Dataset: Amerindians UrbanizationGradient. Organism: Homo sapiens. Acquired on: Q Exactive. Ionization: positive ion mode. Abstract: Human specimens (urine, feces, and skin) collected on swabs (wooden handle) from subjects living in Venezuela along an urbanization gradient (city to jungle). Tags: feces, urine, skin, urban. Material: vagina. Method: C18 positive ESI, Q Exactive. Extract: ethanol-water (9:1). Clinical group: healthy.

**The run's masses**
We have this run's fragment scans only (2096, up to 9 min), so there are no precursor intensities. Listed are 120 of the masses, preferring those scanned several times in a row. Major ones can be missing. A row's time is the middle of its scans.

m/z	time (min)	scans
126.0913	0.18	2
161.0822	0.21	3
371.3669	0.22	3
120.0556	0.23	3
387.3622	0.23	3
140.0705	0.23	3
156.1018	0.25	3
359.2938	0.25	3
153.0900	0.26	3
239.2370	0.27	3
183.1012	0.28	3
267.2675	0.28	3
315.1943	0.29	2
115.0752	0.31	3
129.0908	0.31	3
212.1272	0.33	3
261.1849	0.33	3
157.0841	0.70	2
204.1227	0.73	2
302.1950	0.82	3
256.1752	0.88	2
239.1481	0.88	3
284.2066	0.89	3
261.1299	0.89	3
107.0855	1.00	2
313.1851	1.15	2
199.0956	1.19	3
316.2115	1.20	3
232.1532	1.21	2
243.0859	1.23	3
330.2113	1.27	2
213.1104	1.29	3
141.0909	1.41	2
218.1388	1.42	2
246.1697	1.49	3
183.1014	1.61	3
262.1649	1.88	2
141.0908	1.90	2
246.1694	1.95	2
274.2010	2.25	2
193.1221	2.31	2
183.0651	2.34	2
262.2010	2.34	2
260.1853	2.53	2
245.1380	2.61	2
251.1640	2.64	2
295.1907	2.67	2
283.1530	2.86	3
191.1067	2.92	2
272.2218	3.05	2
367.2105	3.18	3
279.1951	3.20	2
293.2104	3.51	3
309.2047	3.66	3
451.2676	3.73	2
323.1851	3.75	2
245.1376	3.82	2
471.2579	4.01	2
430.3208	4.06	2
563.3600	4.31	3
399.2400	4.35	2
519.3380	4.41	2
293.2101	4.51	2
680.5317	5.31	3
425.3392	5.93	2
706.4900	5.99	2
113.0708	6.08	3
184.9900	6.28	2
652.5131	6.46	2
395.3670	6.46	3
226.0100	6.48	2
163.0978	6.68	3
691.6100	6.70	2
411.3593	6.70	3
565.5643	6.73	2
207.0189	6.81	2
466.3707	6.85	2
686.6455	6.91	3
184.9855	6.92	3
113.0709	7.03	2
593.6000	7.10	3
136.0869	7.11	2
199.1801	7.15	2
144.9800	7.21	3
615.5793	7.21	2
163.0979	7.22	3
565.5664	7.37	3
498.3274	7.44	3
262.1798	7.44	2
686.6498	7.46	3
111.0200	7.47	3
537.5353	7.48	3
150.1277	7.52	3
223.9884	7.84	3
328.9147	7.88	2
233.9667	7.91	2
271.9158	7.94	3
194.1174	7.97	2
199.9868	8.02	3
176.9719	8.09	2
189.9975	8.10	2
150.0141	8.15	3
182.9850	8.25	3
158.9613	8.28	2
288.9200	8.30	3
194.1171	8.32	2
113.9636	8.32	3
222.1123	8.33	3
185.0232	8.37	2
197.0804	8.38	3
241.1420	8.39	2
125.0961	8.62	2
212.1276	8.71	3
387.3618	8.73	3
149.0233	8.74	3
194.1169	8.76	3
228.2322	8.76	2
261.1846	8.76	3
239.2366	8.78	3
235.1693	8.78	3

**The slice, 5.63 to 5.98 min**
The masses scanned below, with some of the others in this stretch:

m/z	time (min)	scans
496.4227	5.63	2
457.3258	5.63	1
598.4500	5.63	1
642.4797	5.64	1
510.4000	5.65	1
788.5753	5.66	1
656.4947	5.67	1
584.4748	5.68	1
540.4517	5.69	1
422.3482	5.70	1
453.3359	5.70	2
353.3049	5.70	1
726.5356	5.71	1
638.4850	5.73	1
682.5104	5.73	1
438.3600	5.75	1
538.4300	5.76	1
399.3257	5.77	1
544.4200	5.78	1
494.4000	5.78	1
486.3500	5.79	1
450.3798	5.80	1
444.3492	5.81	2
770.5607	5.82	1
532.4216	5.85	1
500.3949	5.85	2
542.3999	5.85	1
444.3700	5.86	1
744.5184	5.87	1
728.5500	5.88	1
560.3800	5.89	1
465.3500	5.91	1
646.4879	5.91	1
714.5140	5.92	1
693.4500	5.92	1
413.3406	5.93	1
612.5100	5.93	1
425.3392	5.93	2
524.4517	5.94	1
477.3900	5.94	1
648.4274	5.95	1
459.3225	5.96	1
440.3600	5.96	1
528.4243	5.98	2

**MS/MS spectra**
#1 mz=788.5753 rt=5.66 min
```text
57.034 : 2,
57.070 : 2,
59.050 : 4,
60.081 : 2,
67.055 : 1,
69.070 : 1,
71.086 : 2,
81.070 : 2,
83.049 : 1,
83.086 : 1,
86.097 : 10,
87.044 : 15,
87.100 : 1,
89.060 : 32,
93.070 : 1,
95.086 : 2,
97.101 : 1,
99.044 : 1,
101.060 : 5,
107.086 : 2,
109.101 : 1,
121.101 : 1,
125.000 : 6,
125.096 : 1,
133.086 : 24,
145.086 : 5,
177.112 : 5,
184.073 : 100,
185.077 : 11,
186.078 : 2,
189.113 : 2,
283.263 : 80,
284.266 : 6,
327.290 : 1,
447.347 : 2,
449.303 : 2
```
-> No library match. Formula: undetermined. Small ions: 89.060 C4H9O2+, 87.044 C4H7O2+, 86.097 C5H12N+. Commonly read as 89.060 (polyethylene glycol unit), though other structures fit.

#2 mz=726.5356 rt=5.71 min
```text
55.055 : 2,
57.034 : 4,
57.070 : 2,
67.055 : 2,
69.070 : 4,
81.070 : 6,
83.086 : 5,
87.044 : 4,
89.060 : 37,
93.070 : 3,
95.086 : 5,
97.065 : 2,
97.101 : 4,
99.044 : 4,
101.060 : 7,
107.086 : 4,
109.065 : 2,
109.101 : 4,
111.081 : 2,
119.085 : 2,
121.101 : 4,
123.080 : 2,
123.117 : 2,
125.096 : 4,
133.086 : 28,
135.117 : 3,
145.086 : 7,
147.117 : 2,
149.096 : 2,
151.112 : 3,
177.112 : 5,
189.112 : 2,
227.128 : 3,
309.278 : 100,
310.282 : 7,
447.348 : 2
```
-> Ion formula probably C37H76NO12+. (p = 0.51).
Annotated peaks: 69.070 = C5H9+ | 81.070 = C6H9+ | 83.086 = C6H11+ | 89.060 = C4H9O2+ | 95.086 = C7H11+ | 97.101 = C7H13+ | 101.060 = C5H9O2+ | 145.086 = C7H13O3+ | 177.112 = C8H17O4+ | 309.278 = C20H37O2+

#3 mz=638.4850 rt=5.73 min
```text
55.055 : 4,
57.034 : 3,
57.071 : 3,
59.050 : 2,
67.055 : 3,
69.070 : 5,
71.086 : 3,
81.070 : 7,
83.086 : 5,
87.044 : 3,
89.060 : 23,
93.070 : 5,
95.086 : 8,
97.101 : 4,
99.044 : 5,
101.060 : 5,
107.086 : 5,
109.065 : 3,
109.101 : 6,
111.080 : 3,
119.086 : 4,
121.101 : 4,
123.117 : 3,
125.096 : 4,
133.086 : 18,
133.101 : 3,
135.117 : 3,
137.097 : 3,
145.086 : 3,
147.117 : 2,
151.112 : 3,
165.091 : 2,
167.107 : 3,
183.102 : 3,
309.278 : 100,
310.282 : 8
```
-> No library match. Candidate ion formulas, none certain: C33H68NO10+ 0.19. Small ions: 109.101 C8H13+, 95.086 C7H11+, 89.060 C4H9O2+, 81.070 C6H9+, 69.070 C5H9+. Commonly read as 89.060 (polyethylene glycol unit), though other structures fit.

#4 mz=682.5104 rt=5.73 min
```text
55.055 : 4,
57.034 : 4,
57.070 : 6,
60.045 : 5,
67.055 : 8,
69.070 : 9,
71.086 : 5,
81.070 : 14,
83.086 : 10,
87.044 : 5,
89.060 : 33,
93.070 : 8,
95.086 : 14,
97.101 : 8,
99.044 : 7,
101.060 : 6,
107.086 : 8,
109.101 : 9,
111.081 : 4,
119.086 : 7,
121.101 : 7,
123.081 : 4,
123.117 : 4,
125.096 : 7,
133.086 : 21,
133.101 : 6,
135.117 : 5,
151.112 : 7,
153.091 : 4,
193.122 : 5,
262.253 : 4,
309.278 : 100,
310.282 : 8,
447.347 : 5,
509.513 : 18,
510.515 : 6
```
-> Ion formula probably C35H72NO11+. This ion alone may not settle the call. (p = 0.63).
Annotated peaks: 57.070 = C4H9+ | 60.045 = C2H6NO+ | 67.055 = C5H7+ | 69.070 = C5H9+ | 71.086 = C5H11+ | 81.070 = C6H9+ | 83.086 = C6H11+ | 87.044 = C4H7O2+ | 89.060 = C4H9O2+ | 93.070 = C7H9+ | 95.086 = C7H11+ | 97.101 = C7H13+ | 99.044 = C5H7O2+ | 101.060 = C5H9O2+ | 107.086 = C8H11+ | 109.101 = C8H13+ | 111.081 = C7H11O+ | 119.086 = C9H11+ | 135.117 = C10H15+ | 151.112 = C10H15O+ | 193.122 = C12H17O2+ | 262.253 = C18H32N+ | 309.278 = C20H37O2+

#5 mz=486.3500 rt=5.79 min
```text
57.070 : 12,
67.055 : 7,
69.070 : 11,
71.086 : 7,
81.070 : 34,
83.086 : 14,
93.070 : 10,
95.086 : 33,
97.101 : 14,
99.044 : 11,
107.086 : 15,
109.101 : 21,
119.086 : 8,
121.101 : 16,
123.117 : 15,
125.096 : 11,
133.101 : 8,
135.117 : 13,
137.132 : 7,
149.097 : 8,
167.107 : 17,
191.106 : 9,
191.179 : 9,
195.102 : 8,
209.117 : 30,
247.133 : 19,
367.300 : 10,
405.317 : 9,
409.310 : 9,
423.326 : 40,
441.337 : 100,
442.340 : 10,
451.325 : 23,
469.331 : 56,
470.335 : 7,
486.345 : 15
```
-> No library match. Formula: undetermined. Small ions: 149.097 C10H13O+, 137.132 C10H17+, 135.117 C10H15+, 123.117 C9H15+, 119.086 C9H11+, 109.101 C8H13+, 107.086 C8H11+, 99.044 C5H7O2+, 97.101 C7H13+, 95.086 C7H11+, 93.070 C7H9+, 83.086 C6H11+, 81.070 C6H9+, 71.086 C5H11+, 69.070 C5H9+, 67.055 C5H7+, 57.070 C4H9+.

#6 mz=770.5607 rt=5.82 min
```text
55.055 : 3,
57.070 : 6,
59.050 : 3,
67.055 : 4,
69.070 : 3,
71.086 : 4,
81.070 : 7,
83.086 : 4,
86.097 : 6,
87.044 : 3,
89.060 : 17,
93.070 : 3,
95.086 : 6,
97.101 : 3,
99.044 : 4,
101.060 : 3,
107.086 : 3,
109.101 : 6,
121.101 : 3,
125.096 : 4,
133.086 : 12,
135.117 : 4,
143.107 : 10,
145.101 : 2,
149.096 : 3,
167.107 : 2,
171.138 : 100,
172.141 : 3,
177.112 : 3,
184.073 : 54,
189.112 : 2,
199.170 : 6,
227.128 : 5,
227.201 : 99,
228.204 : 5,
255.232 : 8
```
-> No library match. Formula: undetermined. Small ions: 143.107 C8H15O2+, 109.101 C8H13+, 95.086 C7H11+, 89.060 C4H9O2+, 86.097 C5H12N+, 81.070 C6H9+, 57.070 C4H9+. Commonly read as 89.060 (polyethylene glycol unit), though other structures fit.

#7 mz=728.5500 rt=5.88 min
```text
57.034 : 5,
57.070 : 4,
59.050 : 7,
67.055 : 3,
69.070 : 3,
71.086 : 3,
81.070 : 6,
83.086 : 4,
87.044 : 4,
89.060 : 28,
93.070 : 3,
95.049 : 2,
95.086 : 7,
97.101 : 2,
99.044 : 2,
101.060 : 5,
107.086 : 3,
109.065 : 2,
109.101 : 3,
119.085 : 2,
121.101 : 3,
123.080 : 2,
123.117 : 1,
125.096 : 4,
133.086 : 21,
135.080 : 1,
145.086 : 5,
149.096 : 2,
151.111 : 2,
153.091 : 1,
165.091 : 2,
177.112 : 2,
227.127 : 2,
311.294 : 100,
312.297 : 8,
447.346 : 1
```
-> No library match. Candidate ion formulas, none certain: C37H78NO12+ 0.12. Small ions: 101.060 C5H9O2+, 95.086 C7H11+, 89.060 C4H9O2+, 81.070 C6H9+, 59.050 C3H7O+. Commonly read as 89.060 (polyethylene glycol unit), though other structures fit.

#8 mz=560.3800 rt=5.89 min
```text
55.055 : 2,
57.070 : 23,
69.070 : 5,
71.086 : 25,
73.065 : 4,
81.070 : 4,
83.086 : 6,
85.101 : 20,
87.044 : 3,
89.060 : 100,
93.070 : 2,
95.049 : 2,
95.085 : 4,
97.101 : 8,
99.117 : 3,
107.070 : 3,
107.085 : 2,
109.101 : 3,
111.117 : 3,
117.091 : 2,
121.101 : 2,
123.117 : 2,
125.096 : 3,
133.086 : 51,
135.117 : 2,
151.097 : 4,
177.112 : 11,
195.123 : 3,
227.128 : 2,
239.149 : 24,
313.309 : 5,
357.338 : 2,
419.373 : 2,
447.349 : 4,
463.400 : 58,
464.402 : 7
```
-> [M+NH4]+ of C26H54O9S; a weak lead is CCCCCCCCCCCCCCCCOCCOCCOCCOCCOCCOS(=O)(=O)O or something close to it. (p = 0.52). Likely class: Organic sulfuric acids and derivatives.
Annotated peaks: 57.070 = C4H9+ | 69.070 = C5H9+ | 71.086 = C5H11+ | 73.065 = C4H9O+ | 81.070 = C6H9+ | 83.086 = C6H11+ | 85.101 = C6H13+ | 89.060 = C4H9O2+ | 95.085 = C7H11+ | 97.101 = C7H13+ | 177.112 = C8H17O4+ | 239.149 = C10H23O6+ | 313.309 = C20H41O2+ | 447.349 = C25H51O4S+ | 463.400 = C26H55O6+ loss of H3NO3S

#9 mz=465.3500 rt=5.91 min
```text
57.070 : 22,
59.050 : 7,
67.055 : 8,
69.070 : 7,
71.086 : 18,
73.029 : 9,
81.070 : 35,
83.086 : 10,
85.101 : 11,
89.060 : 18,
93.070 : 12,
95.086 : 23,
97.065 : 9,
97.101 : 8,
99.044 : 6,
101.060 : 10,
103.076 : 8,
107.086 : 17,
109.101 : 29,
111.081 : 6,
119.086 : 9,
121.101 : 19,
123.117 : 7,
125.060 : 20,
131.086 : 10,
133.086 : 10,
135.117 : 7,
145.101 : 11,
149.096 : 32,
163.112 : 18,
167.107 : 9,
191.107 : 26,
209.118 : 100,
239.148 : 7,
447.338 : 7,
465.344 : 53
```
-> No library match. Formula: undetermined. Small ions: 163.112 C11H15O+, 149.096 C10H13O+, 145.101 C11H13+, 135.117 C10H15+, 131.086 C10H11+, 123.117 C9H15+, 119.086 C9H11+, 111.081 C7H11O+, 109.101 C8H13+, 107.086 C8H11+, 103.076 C5H11O2+, 101.060 C5H9O2+, 99.044 C5H7O2+, 97.101 C7H13+, 95.086 C7H11+, 93.070 C7H9+, 89.060 C4H9O2+, 85.101 C6H13+, 83.086 C6H11+, 81.070 C6H9+, 73.029 C3H5O2+, 71.086 C5H11+, 69.070 C5H9+, 67.055 C5H7+, 59.050 C3H7O+, 57.070 C4H9+. Commonly read as 89.060 (polyethylene glycol unit), though other structures fit.

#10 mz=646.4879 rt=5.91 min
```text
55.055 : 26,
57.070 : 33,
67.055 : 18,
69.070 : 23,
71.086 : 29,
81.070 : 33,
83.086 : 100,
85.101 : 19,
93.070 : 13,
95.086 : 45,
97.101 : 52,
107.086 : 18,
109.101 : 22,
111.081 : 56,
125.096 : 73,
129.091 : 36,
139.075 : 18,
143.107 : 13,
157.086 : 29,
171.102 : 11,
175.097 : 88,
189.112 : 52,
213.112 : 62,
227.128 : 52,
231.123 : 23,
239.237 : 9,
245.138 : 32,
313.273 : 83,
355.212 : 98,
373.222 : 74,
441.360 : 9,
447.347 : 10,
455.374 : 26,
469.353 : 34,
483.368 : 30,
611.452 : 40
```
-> Ion formula probably C35H68NO9+.
Annotated peaks: 55.055 = C4H7+ | 57.070 = C4H9+ | 67.055 = C5H7+ | 69.070 = C5H9+ | 71.086 = C5H11+ | 81.070 = C6H9+ | 83.086 = C6H11+ | 85.101 = C6H13+ | 93.070 = C7H9+ | 95.086 = C7H11+ | 97.101 = C7H13+ | 107.086 = C8H11+ | 109.101 = C8H13+ | 111.081 = C7H11O+ | 129.091 = C7H13O2+ | 139.075 = C8H11O2+ | 143.107 = C8H15O2+ | 157.086 = C8H13O3+ | 171.102 = C9H15O3+ | 175.097 = C8H15O4+ | 189.112 = C9H17O4+ | 213.112 = C11H17O4+ | 227.128 = C12H19O4+ | 231.123 = C11H19O5+ | 239.237 = C16H31O+ | 245.138 = C12H21O5+ | 313.273 = C19H37O3+ | 355.212 = C19H31O6+ | 373.222 = C19H33O7+ | 441.360 = C26H49O5+ | 455.374 = C27H51O5+ | 469.353 = C27H49O6+ | 483.368 = C28H51O6+ | 611.452 = C35H63O8+ loss of H2O + NH3

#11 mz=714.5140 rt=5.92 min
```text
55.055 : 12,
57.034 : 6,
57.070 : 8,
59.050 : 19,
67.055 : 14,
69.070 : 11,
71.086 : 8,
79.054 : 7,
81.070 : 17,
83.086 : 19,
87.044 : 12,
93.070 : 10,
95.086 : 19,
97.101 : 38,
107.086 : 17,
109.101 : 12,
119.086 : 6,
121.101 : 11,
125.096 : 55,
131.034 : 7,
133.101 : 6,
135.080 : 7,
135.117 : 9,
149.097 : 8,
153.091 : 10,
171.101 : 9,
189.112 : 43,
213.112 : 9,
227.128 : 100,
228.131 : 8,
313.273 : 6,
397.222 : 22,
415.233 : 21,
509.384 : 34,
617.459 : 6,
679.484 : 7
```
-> Ion formula probably C39H72NO10+.
Annotated peaks: 55.055 = C4H7+ | 57.034 = C3H5O+ | 57.070 = C4H9+ | 59.050 = C3H7O+ | 67.055 = C5H7+ | 69.070 = C5H9+ | 71.086 = C5H11+ | 79.054 = C6H7+ | 81.070 = C6H9+ | 83.086 = C6H11+ | 87.044 = C4H7O2+ | 93.070 = C7H9+ | 95.086 = C7H11+ | 97.101 = C7H13+ | 107.086 = C8H11+ | 109.101 = C8H13+ | 119.086 = C9H11+ | 131.034 = C5H7O4+ | 135.080 = C9H11O+ | 135.117 = C10H15+ | 149.097 = C10H13O+ | 153.091 = C9H13O2+ | 171.101 = C9H15O3+ | 189.112 = C9H17O4+ | 213.112 = C11H17O4+ | 227.128 = C12H19O4+ | 313.273 = C19H37O3+ | 397.222 = C21H33O7+ | 415.233 = C21H35O8+ | 509.384 = C30H53O6+

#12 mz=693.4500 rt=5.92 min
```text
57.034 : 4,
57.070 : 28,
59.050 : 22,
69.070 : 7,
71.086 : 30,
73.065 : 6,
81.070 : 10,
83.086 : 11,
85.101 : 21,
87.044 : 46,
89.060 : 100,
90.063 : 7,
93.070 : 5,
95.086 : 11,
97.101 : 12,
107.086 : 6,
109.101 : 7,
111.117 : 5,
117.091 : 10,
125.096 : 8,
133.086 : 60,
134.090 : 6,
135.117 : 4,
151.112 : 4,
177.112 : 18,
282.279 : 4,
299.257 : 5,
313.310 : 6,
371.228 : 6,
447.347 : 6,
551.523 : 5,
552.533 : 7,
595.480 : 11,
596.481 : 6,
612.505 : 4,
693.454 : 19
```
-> Ion formula probably C37H66NaO10+.
Annotated peaks: 57.034 = C3H5O+ | 57.070 = C4H9+ | 59.050 = C3H7O+ | 69.070 = C5H9+ | 71.086 = C5H11+ | 73.065 = C4H9O+ | 81.070 = C6H9+ | 83.086 = C6H11+ | 85.101 = C6H13+ | 87.044 = C4H7O2+ | 93.070 = C7H9+ | 95.086 = C7H11+ | 97.101 = C7H13+ | 107.086 = C8H11+ | 109.101 = C8H13+ | 111.117 = C8H15+ | 117.091 = C6H13O2+ | 135.117 = C10H15+ | 151.112 = C10H15O+ | 299.257 = C18H35O3+ | 313.310 = C20H41O2+ | 371.228 = C16H35O9+ | 693.454 = C37H66NaO10+ precursor

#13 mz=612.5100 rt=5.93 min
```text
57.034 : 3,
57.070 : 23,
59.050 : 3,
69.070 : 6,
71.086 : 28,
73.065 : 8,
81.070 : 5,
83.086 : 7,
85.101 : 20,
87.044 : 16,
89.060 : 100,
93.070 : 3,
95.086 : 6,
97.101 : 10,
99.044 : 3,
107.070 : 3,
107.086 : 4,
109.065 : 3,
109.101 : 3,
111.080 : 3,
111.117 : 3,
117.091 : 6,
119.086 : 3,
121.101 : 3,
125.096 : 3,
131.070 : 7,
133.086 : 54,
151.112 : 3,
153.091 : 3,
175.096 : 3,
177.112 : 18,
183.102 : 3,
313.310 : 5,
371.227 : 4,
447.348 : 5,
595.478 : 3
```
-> Ion formula probably C36H68NO6+. The selected precursor is its M+2 isotope peak. (p = 0.51)

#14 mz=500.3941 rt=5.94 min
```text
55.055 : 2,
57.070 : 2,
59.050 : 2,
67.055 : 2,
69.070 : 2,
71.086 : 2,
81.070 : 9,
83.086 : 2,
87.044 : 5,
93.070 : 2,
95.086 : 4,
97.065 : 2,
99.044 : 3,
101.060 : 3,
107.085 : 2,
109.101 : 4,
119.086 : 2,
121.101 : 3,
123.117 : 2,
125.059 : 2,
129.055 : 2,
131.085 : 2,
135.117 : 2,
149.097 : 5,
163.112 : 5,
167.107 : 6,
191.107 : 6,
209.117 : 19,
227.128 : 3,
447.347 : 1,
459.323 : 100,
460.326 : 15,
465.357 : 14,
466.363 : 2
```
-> Likely formula C28H50O6 ([M+NH4]+, ion C28H54NO6+). Some main peaks are unassigned, so the spectrum may be mixed.

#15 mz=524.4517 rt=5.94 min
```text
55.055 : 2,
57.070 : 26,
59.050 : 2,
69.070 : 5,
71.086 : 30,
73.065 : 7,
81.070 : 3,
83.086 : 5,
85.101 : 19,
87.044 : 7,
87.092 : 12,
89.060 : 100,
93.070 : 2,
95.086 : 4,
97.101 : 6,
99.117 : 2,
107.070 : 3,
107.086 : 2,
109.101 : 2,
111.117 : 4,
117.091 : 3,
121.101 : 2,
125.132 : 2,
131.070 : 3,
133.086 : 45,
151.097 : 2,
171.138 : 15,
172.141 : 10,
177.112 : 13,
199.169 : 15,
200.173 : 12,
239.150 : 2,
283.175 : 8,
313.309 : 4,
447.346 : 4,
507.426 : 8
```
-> [M+NH4]+ of C28H58O7; a weak lead is CCCCCCCCCCCCCCCCOCCOCCOCCOCCOCCOCCO or something close to it. (p = 0.63). Likely class: Organooxygen compounds.
Annotated peaks: 57.070 = C4H9+ | 69.070 = C5H9+ | 71.086 = C5H11+ | 73.065 = C4H9O+ | 83.086 = C6H11+ | 85.101 = C6H13+ | 87.044 = C4H7O2+ | 95.086 = C7H11+ | 97.101 = C7H13+ | 171.138 = C10H19O2+ | 199.169 = C12H23O2+ | 283.175 = C12H27O7+ | 507.426 = C28H59O7+ loss of NH3

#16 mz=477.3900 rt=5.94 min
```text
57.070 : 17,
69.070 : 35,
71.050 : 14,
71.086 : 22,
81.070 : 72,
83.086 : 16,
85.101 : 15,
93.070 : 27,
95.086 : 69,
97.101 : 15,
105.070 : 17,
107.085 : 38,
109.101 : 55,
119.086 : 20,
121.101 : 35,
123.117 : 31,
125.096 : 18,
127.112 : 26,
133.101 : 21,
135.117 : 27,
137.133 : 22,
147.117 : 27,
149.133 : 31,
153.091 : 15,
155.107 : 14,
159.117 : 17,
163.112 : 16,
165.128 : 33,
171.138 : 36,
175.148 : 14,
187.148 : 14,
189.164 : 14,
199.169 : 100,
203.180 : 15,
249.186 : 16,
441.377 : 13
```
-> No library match. Candidate ion formulas, none certain: C25H53N2O6+ 0.13. Small ions: 165.128 C11H17O+, 159.117 C12H15+, 149.133 C11H17+, 147.117 C11H15+, 137.133 C10H17+, 135.117 C10H15+, 127.112 C8H15O+, 123.117 C9H15+, 119.086 C9H11+, 109.101 C8H13+, 107.085 C8H11+, 105.070 C8H9+, 97.101 C7H13+, 95.086 C7H11+, 93.070 C7H9+, 85.101 C6H13+, 83.086 C6H11+, 81.070 C6H9+, 71.086 C5H11+, 71.050 C4H7O+, 69.070 C5H9+, 57.070 C4H9+.

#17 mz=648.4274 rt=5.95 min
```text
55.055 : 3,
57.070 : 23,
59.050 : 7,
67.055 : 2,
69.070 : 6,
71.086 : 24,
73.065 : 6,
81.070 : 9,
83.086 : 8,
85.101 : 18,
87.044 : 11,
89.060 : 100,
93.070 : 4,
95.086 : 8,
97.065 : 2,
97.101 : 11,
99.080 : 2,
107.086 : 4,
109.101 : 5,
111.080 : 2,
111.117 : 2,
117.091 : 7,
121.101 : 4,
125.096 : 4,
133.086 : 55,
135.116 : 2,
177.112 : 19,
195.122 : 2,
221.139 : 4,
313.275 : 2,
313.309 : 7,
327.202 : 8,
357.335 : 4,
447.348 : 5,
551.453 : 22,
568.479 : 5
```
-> Ion formula probably C33H62NO11+. This spectrum alone may not be enough to confirm it. (p = 0.66).
Annotated peaks: 57.070 = C4H9+ | 59.050 = C3H7O+ | 69.070 = C5H9+ | 71.086 = C5H11+ | 73.065 = C4H9O+ | 81.070 = C6H9+ | 83.086 = C6H11+ | 85.101 = C6H13+ | 87.044 = C4H7O2+ | 89.060 = C4H9O2+ | 95.086 = C7H11+ | 97.101 = C7H13+ | 107.086 = C8H11+ | 109.101 = C8H13+ | 117.091 = C6H13O2+ | 177.112 = C8H17O4+ | 221.139 = C10H21O5+ | 313.309 = C20H41O2+ | 327.202 = C14H31O8+

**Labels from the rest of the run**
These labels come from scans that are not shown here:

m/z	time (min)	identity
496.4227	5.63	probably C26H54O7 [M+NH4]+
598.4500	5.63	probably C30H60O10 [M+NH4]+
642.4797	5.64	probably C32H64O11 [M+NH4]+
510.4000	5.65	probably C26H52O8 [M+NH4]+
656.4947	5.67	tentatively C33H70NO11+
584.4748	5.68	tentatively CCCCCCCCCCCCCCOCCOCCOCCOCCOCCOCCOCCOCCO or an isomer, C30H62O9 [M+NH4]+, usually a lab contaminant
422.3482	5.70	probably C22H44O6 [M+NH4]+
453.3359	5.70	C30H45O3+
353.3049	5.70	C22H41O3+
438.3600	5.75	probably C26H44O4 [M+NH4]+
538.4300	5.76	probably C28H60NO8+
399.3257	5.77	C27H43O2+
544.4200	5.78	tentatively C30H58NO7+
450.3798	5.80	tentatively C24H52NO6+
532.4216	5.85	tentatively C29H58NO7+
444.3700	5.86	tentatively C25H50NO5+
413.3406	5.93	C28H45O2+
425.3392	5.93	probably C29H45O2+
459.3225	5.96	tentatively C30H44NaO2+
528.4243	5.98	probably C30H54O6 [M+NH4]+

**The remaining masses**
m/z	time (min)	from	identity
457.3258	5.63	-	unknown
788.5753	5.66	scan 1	unknown
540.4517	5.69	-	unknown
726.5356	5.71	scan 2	tentatively C37H76NO12+
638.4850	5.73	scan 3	unknown
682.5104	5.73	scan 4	tentatively C35H72NO11+
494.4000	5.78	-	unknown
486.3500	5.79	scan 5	unknown
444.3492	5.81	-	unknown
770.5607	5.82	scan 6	unknown
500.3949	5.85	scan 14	probably C28H50O6 [M+NH4]+ (the spectrum may be mixed)
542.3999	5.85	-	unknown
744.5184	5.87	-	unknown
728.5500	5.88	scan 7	unknown
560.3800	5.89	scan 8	tentatively CCCCCCCCCCCCCCCCOCCOCCOCCOCCOCCOS(=O)(=O)O or an isomer, C26H54O9S [M+NH4]+, usually a lab contaminant
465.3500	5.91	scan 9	unknown
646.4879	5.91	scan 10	tentatively C35H68NO9+
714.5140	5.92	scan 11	tentatively C39H72NO10+
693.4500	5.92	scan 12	tentatively C37H66NaO10+
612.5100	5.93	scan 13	perhaps an isotope peak of C36H68NO6+
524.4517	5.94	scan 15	tentatively CCCCCCCCCCCCCCCCOCCOCCOCCOCCOCCOCCO or an isomer, C28H58O7 [M+NH4]+, usually a lab contaminant
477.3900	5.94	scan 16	unknown
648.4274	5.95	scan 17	tentatively C33H62NO11+
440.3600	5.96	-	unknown